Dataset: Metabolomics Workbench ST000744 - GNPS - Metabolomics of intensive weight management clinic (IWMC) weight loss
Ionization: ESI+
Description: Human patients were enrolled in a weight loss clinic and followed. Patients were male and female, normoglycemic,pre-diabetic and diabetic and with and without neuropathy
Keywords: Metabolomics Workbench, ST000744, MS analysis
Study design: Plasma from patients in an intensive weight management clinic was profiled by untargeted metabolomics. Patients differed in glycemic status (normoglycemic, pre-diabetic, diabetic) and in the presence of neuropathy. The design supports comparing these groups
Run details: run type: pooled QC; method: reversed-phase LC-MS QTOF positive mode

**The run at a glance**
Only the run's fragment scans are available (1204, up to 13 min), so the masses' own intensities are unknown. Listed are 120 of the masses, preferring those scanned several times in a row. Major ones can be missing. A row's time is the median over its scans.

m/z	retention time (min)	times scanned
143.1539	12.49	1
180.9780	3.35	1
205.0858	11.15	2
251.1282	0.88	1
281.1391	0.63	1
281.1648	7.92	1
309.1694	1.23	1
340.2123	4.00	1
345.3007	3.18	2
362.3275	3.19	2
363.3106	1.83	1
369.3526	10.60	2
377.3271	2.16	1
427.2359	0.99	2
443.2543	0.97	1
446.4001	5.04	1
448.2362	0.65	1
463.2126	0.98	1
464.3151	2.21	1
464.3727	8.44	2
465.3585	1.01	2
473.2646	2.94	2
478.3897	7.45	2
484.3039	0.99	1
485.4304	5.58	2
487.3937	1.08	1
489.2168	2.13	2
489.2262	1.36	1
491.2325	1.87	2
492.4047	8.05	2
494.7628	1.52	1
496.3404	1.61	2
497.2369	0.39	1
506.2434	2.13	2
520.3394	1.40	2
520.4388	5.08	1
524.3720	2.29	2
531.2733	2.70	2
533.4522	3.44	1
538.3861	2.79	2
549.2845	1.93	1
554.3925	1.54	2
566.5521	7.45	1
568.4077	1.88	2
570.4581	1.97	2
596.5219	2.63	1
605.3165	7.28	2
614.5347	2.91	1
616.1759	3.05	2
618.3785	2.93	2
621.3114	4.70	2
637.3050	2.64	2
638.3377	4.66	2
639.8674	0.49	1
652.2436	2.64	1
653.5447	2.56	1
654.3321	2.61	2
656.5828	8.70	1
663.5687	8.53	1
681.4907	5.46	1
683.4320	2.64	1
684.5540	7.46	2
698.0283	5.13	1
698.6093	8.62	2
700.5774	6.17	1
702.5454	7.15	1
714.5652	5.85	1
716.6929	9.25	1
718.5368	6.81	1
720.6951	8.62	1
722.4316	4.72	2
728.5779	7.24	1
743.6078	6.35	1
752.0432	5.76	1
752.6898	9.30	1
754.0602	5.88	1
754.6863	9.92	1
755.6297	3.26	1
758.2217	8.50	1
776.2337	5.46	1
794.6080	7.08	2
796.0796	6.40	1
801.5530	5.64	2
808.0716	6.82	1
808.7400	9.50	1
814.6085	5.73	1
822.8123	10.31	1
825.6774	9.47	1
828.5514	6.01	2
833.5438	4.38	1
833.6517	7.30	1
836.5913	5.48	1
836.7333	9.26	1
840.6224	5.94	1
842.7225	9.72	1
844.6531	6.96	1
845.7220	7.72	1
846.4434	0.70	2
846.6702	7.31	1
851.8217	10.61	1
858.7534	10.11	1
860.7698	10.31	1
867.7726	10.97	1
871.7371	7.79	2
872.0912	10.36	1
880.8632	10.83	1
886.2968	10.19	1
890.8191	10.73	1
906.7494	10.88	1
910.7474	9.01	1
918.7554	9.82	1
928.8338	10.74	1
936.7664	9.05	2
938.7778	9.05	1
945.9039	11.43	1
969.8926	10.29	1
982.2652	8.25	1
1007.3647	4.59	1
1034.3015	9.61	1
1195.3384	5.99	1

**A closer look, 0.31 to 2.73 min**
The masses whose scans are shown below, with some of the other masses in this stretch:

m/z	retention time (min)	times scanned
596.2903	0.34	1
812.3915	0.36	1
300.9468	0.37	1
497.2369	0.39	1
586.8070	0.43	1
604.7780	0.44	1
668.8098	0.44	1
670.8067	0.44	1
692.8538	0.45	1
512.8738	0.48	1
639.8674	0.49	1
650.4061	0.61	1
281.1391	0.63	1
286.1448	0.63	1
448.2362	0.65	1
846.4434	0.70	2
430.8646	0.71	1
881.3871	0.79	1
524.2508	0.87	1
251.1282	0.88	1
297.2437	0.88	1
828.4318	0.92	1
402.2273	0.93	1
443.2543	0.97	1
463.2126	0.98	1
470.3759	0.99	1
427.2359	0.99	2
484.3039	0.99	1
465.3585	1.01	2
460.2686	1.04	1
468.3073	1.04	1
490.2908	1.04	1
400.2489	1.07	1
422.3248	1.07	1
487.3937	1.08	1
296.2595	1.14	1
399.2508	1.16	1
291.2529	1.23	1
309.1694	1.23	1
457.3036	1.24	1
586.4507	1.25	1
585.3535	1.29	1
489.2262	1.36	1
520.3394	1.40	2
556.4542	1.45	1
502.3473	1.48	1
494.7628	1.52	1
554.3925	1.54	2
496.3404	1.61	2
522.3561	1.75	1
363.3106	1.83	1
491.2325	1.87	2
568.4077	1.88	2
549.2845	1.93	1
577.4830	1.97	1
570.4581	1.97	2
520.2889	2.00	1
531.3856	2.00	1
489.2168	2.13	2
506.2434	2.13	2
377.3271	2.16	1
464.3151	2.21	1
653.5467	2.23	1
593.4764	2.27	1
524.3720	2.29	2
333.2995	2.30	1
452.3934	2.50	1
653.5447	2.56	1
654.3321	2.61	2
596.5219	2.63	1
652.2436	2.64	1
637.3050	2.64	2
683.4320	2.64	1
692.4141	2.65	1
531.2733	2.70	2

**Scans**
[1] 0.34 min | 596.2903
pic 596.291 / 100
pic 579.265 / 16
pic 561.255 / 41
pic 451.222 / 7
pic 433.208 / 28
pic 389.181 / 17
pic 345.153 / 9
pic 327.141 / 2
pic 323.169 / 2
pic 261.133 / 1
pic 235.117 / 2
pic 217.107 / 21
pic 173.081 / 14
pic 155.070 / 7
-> Best ion formula, uncertain: C26H46NO14+. Confidence 0.54.
Ranked candidates for C26H42O14 [M+NH4]+: O=C(O)CCCCC(=O)OCCOCCOC(=O)CCCCC(=O)OCCOCCOC(=O)CCCCC(=O)O (in silico): 22%; not listed: 78%
Annotated peaks: 596.291 C26H46NO14+ (precursor); 579.265 C26H43O14+ (NH3 lost); 561.255 C26H41O13+ (H2O + NH3 lost); 433.208 C20H33O10+ (C6H13NO4 lost); 389.181 C18H29O9+; 345.153 C16H25O8+; 327.141 C16H23O7+; 323.169 C14H27O8+; 235.117 C10H19O6+; 217.107 C10H17O5+; 173.081 C8H13O4+; 155.070 C8H11O3+

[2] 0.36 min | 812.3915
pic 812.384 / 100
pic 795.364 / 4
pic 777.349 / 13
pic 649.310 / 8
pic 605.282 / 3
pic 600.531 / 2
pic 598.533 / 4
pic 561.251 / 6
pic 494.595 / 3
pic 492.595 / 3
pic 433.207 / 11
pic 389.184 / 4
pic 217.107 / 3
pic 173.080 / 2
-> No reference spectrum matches. Formula: undetermined. Mass differences fit NH3 to 795.364.

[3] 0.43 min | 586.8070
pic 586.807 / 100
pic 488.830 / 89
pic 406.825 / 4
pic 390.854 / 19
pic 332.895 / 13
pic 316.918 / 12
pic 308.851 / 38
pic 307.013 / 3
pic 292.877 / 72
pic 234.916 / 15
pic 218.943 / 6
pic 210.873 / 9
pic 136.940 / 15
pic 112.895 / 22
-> Likely inorganic or metal-containing ion. Confidence 0.80.

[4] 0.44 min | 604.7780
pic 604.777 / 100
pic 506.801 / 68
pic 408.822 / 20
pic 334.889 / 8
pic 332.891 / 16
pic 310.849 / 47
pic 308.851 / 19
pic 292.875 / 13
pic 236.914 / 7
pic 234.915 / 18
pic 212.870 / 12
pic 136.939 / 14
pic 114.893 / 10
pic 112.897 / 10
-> Likely inorganic or metal-containing ion. Confidence 0.80.

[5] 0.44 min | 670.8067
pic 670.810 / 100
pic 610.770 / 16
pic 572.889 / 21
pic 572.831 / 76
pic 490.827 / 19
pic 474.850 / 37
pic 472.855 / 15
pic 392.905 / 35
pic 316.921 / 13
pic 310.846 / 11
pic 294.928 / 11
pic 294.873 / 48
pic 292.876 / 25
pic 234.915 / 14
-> Likely inorganic or metal-containing ion. Confidence 0.80.

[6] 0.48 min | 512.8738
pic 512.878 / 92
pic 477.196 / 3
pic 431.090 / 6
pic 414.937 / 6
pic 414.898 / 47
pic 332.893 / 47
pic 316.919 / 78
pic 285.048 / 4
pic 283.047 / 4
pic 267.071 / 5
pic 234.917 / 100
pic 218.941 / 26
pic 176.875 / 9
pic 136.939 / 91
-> Likely inorganic or metal-containing ion. Confidence 0.80.

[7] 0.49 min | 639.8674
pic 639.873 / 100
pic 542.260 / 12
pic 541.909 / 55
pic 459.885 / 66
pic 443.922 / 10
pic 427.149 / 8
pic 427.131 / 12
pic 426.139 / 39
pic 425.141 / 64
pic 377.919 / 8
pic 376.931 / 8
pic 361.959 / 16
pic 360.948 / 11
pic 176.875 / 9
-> Likely inorganic or metal-containing ion. Confidence 0.65.

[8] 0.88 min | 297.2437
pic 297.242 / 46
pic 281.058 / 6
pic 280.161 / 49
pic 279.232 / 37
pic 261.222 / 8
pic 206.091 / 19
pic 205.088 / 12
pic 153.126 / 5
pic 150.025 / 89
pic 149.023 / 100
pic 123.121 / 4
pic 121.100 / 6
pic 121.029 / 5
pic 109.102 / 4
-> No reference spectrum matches. Formula: undetermined. Mass differences fit H2O to 279.232.

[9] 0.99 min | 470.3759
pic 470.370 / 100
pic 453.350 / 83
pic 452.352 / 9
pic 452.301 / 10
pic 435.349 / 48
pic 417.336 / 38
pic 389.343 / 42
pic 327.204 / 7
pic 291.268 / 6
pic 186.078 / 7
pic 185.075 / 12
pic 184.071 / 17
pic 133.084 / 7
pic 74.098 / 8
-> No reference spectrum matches. Formula: undetermined.

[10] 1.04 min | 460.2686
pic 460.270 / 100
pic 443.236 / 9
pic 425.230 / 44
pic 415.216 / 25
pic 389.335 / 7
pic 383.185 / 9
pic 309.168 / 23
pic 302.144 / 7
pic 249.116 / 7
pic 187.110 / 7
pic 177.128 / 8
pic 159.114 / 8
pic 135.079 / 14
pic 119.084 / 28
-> Best ion formula, uncertain: C26H38NO6+. A better scan would help confirm this.

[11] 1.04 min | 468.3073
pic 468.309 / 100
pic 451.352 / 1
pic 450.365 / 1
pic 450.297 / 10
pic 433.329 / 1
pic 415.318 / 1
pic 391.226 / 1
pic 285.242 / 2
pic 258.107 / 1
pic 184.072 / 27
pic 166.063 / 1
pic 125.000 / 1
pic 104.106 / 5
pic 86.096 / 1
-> Fragments are those of a lysophosphatidylcholine. Mass fits LPC 14:0, C22H46NO7P, as [M+H]+. The spectrum gives chain length, not branching or attachment site.
Annotated peaks: 468.309 C22H47NO7P+ (precursor); 450.297 C22H45NO6P+ (H2O lost); 285.242 C17H33O3+ (C5H14NO4P lost); 184.072 C5H15NO4P+; 125.000 C2H6O4P+; 104.106 C5H14NO+; 86.096 C5H12N+

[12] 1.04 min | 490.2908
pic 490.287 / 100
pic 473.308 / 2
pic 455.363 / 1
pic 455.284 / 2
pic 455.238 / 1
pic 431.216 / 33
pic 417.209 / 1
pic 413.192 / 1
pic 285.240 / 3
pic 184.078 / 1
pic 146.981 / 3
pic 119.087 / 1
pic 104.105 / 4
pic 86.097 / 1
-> Comes out with scan 11, and the two masses fit one molecule, C22H46NO7P, as [M+H]+ there and [M+Na]+ here. Likely the lipid LPC 14:0 (C22H46NO7P, [M+Na]+). A better scan would help confirm this. Confidence 0.88.
Annotated peaks: 490.287 C22H46NNaO7P+ (precursor); 431.216 C19H37NaO7P+ (C3H9N lost); 285.240 C17H33O3+; 146.981 C2H5NaO4P+

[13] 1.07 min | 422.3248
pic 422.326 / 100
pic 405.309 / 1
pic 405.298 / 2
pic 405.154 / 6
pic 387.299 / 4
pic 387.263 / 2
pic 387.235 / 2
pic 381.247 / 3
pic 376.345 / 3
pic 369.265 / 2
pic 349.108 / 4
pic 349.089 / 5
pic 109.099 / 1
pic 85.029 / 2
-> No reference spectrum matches. Formula: undetermined. Mass differences fit NH3 to 405.298.

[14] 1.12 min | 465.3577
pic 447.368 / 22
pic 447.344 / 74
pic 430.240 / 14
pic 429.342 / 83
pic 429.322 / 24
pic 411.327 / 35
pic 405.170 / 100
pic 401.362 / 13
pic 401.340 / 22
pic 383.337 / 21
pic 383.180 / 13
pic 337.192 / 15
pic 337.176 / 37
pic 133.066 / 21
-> Best ion formula, uncertain: C28H49O5+.

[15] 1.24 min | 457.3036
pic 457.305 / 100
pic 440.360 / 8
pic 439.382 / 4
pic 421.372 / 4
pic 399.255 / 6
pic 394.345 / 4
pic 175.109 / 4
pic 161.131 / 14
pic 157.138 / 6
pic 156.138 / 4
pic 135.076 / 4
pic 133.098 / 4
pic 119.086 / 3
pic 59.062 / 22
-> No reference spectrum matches. Formula: undetermined. Low-mass fragments fit 119.086 C9H11+.

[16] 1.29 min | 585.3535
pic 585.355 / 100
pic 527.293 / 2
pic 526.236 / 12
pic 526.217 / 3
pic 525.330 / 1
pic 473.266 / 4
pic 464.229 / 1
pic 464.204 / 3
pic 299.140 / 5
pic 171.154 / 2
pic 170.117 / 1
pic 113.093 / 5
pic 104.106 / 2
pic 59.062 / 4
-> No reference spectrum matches. Formula: undetermined. Mass differences fit C2H4O2 to 525.330. Low-mass fragments fit 104.106 C5H14NO+.

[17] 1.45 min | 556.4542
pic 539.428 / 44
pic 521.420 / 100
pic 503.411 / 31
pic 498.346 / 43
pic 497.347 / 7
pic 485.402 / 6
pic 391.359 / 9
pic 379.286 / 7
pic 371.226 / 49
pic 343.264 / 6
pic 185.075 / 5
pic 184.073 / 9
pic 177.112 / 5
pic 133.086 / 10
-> Best ion formula, uncertain: C32H62NO6+. This ion alone may not settle the call. Confidence 0.52.
Annotated peaks: 539.428 C32H59O6+ (NH3 lost); 521.420 C32H57O5+ (H2O + NH3 lost); 503.411 C32H55O4+ (2 H2O + NH3 lost)

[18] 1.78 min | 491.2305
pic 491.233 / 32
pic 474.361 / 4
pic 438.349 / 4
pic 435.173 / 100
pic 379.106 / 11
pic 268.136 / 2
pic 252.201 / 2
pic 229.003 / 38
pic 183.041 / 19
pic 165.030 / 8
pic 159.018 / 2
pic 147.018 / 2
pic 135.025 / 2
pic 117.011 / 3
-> Best ion formula, uncertain: C23H41O7P2+.

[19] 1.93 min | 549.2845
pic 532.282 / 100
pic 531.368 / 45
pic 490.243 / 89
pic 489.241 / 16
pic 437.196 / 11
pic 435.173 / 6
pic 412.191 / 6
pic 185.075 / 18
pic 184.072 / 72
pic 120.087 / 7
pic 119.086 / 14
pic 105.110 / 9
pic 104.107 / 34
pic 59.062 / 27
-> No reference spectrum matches. Formula: undetermined. Low-mass fragments fit 119.086 C9H11+, 104.107 C5H14NO+. Possible markers: 104.107 (choline).

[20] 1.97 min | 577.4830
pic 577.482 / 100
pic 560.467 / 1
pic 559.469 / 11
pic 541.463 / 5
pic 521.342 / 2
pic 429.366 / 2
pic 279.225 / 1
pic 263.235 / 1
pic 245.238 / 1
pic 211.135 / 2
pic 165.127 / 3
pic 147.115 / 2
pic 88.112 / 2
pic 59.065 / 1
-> Ion C36H65O5+, likely [M+H]+ of C36H64O5; structure open. Confidence 0.78.
Annotated peaks: 577.482 C36H65O5+ (precursor); 559.469 C36H63O4+ (H2O lost); 541.463 C36H61O3+ (2 H2O lost); 263.235 C18H31O+; 165.127 C11H17O+

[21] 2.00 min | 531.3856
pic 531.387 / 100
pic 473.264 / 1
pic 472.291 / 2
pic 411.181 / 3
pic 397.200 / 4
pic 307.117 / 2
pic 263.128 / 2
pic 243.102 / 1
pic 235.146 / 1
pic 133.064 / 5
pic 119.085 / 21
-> Ion C27H56NaO8+, likely [M+Na]+ of C27H56O8; structure open. Confidence 0.82. Class: Organooxygen compounds. This ion alone may not settle the call.
Annotated peaks: 531.387 C27H56NaO8+ (precursor); 133.064 C9H9O+; 119.085 C9H11+

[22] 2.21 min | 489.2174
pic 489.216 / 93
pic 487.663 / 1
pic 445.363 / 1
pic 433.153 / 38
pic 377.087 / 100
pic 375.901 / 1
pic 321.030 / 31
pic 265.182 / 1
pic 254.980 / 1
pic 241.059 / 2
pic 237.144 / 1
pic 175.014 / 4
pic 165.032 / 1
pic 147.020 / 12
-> Best ion formula, uncertain: C23H39O7P2+. This ion alone may not settle the call.

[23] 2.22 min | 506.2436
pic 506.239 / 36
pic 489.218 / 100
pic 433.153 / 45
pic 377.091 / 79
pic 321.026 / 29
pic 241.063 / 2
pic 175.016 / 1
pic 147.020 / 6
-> Ion C23H42NO7P2+, likely [M+NH4]+ of C23H38O7P2; structure open. Confidence 0.81.
Ranked candidates for C23H38O7P2 [M+NH4]+: CC(C)(C)c1cc(C(C)(C)C)c(OP2OCC3(CO2)COP(=O)(O)OC3)c(C(C)(C)C)c1 (in silico): 18%; not listed: 82%
Annotated peaks: 506.239 C23H42NO7P2+ (precursor); 433.153 C19H31O7P2+ (C4H11N lost); 377.091 C15H23O7P2+ (C8H19N lost); 321.026 C11H15O7P2+ (C12H27N lost); 147.020 C5H8O3P+

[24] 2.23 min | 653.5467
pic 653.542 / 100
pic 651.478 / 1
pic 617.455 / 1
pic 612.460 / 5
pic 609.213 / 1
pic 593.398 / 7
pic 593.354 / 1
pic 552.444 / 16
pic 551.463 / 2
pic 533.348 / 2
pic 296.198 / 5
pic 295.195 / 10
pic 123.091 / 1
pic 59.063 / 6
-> The ion is C38H73N2O6+. This ion alone may not settle the call.

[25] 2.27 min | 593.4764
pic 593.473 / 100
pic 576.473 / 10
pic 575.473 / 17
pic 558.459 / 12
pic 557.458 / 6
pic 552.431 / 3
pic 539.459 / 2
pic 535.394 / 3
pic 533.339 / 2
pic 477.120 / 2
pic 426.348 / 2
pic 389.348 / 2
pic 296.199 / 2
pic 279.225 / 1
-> Best ion formula, uncertain: C36H65O6+. A better scan would help confirm this.

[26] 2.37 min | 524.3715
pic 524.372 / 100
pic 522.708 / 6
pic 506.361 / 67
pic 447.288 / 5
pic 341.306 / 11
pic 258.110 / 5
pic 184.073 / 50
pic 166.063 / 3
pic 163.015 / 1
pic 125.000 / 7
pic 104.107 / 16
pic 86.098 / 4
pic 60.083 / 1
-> LPC 18:0, C26H54NO7P, [M+H]+; lysophosphatidylcholine by its class-specific fragments. The spectrum gives chain length, not branching or attachment site.
Annotated peaks: 524.372 C26H55NO7P+ (precursor); 506.361 C26H53NO6P+ (H2O lost); 447.288 C23H44O6P+; 341.306 C21H41O3+ (C5H14NO4P lost); 258.110 C8H21NO6P+; 184.073 C5H15NO4P+; 166.063 C5H13NO3P+; 125.000 C2H6O4P+; 104.107 C5H14NO+

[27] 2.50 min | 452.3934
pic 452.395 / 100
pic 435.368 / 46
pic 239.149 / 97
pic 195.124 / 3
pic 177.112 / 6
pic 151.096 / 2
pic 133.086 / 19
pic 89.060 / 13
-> Ion C24H54NO6+, likely [M+NH4]+ of C24H50O6; structure open. Confidence 0.98.
Ranked candidates for C24H50O6 [M+NH4]+: CCCCCCCCCCCCCCOCCOCCOCCOCCOCCO: 43%; CCCCCCCCCCCCC(C)OCCOCCOCCOCCOCCO (in silico): 5%; not listed: 52%
Annotated peaks: 452.395 C24H54NO6+ (precursor); 435.368 C24H51O6+ (NH3 lost); 239.149 C10H23O6+

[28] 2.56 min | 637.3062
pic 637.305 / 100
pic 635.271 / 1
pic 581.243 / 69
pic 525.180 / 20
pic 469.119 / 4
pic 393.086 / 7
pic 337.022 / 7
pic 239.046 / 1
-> Best ion formula, uncertain: C33H51O8P2+. This ion alone may not settle the call. Confidence 0.76.
Annotated peaks: 637.305 C33H51O8P2+ (precursor); 581.243 C29H43O8P2+ (C4H8 lost); 525.180 C25H35O8P2+ (C8H16 lost); 393.086 C15H23O8P2+; 337.022 C11H15O8P2+

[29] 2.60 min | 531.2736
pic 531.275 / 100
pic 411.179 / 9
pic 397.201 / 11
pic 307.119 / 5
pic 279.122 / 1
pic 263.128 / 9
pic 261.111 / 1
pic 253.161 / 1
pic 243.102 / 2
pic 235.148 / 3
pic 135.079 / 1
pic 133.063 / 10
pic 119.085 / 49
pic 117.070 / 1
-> Best ion formula, uncertain: C33H39O6+. This ion alone may not settle the call. Confidence 0.58.
Annotated peaks: 531.275 C33H39O6+ (precursor); 411.179 C24H27O6+ (C9H12 lost); 397.201 C24H29O5+ (C9H10O lost); 263.128 C15H19O4+; 235.148 C18H19+; 133.063 C9H9O+; 119.085 C9H11+

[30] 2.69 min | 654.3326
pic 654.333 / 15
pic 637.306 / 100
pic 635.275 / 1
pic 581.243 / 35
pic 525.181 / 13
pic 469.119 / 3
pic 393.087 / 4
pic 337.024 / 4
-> [M+NH4]+ of C33H50O8P2; best candidate, uncertain: CC(C)(C)c1ccc(OP2(=O)OCC3(CO2)COP(=O)(Oc2ccc(C(C)(C)C)cc2C(C)(C)C)OC3)c(C(C)(C)C)c1. Confidence 0.63.
Ranked candidates for C33H50O8P2 [M+NH4]+: CC(C)(C)c1ccc(OP2(=O)OCC3(CO2)COP(=O)(Oc2ccc(C(C)(C)C)cc2C(C)(C)C)OC3)c(C(C)(C)C)c1: 63%; not listed: 37%
Annotated peaks: 654.333 C33H54NO8P2+ (precursor); 637.306 C33H51O8P2+ (NH3 lost); 581.243 C29H43O8P2+ (C4H11N lost); 525.181 C25H35O8P2+ (C8H19N lost); 393.087 C15H23O8P2+

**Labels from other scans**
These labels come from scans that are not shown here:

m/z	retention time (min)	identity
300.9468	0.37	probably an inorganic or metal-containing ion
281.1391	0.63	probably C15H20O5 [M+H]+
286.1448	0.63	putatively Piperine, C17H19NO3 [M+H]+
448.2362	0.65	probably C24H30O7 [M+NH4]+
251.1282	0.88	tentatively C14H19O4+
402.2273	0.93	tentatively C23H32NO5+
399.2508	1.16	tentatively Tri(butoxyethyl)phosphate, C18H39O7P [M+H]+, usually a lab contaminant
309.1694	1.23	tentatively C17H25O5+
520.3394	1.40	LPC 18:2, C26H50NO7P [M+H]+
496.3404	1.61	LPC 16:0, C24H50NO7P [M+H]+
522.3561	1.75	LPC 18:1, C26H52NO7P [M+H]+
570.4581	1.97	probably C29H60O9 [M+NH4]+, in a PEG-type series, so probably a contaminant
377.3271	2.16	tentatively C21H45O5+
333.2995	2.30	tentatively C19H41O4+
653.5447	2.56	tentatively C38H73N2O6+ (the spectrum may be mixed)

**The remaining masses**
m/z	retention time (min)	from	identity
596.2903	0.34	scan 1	tentatively C26H46NO14+
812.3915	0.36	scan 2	unlabelled
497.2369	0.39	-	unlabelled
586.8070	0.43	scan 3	probably an inorganic or metal-containing ion
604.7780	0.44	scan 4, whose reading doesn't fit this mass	unlabelled
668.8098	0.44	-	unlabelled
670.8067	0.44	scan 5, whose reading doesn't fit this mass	unlabelled
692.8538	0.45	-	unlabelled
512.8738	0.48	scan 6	probably an inorganic or metal-containing ion
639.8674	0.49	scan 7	probably an inorganic or metal-containing ion
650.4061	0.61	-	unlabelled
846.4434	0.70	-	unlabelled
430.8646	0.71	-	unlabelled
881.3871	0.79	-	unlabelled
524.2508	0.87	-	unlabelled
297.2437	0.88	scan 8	unlabelled
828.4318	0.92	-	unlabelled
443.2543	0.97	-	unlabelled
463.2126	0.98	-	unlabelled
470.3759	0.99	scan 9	unlabelled
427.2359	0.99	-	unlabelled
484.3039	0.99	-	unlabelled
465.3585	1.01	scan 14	tentatively C28H49O5+
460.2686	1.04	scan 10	tentatively C26H38NO6+
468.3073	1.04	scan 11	LPC 14:0, C22H46NO7P [M+H]+
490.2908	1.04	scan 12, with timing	probably [M+Na]+ of the molecule that gives 468.3073 (LPC 14:0)
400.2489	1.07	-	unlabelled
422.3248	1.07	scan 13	unlabelled
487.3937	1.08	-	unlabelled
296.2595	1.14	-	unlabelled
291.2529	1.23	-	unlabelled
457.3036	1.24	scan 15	unlabelled
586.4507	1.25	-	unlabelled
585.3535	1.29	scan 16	unlabelled
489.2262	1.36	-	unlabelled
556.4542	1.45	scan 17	tentatively C32H62NO6+
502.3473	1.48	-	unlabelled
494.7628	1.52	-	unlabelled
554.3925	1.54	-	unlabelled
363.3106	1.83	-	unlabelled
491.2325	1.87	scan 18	tentatively C23H41O7P2+
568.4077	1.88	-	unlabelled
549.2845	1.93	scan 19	unlabelled
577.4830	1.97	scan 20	probably C36H64O5 [M+H]+
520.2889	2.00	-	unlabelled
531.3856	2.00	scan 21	probably C27H56O8 [M+Na]+
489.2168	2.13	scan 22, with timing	probably [M+H]+ of the molecule that gives 506.2434 (C23H38O7P2)
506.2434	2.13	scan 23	probably C23H38O7P2 [M+NH4]+
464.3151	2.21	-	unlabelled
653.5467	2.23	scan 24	probably C38H73N2O6+
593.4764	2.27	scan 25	tentatively C36H65O6+
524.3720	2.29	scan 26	LPC 18:0, C26H54NO7P [M+H]+
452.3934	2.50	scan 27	probably C24H50O6 [M+NH4]+, in a PEG-type series, so probably a contaminant
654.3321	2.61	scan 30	tentatively CC(C)(C)c1ccc(OP2(=O)OCC3(CO2)COP(=O)(Oc2ccc(C(C)(C)C)cc2C(C)(C)C)OC3)c(C(C)(C)C)c1, C33H50O8P2 [M+NH4]+, usually a lab contaminant
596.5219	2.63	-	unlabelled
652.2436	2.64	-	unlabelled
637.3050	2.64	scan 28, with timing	probably [M+H]+ of the molecule that gives 654.3321 (C33H50O8P2), usually a lab contaminant
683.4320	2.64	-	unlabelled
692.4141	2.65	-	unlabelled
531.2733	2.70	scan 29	tentatively C33H39O6+

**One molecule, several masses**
- At 1.04 min, 2 masses probably come from one molecule, LPC 14:0 (C22H46NO7P): 468.3073 [M+H]+ and 490.2908 [M+Na]+.
- At 2.13 min, 2 masses probably come from one molecule, C23H38O7P2: 506.2434 [M+NH4]+ and 489.2168 [M+H]+.
- At 2.61 min, 2 masses probably come from one molecule, tentatively CC(C)(C)c1ccc(OP2(=O)OCC3(CO2)COP(=O)(Oc2ccc(C(C)(C)C)cc2C(C)(C)C)OC3)c(C(C)(C)C)c1 (C33H50O8P2), usually a lab contaminant: 654.3321 [M+NH4]+ and 637.3050 [M+H]+.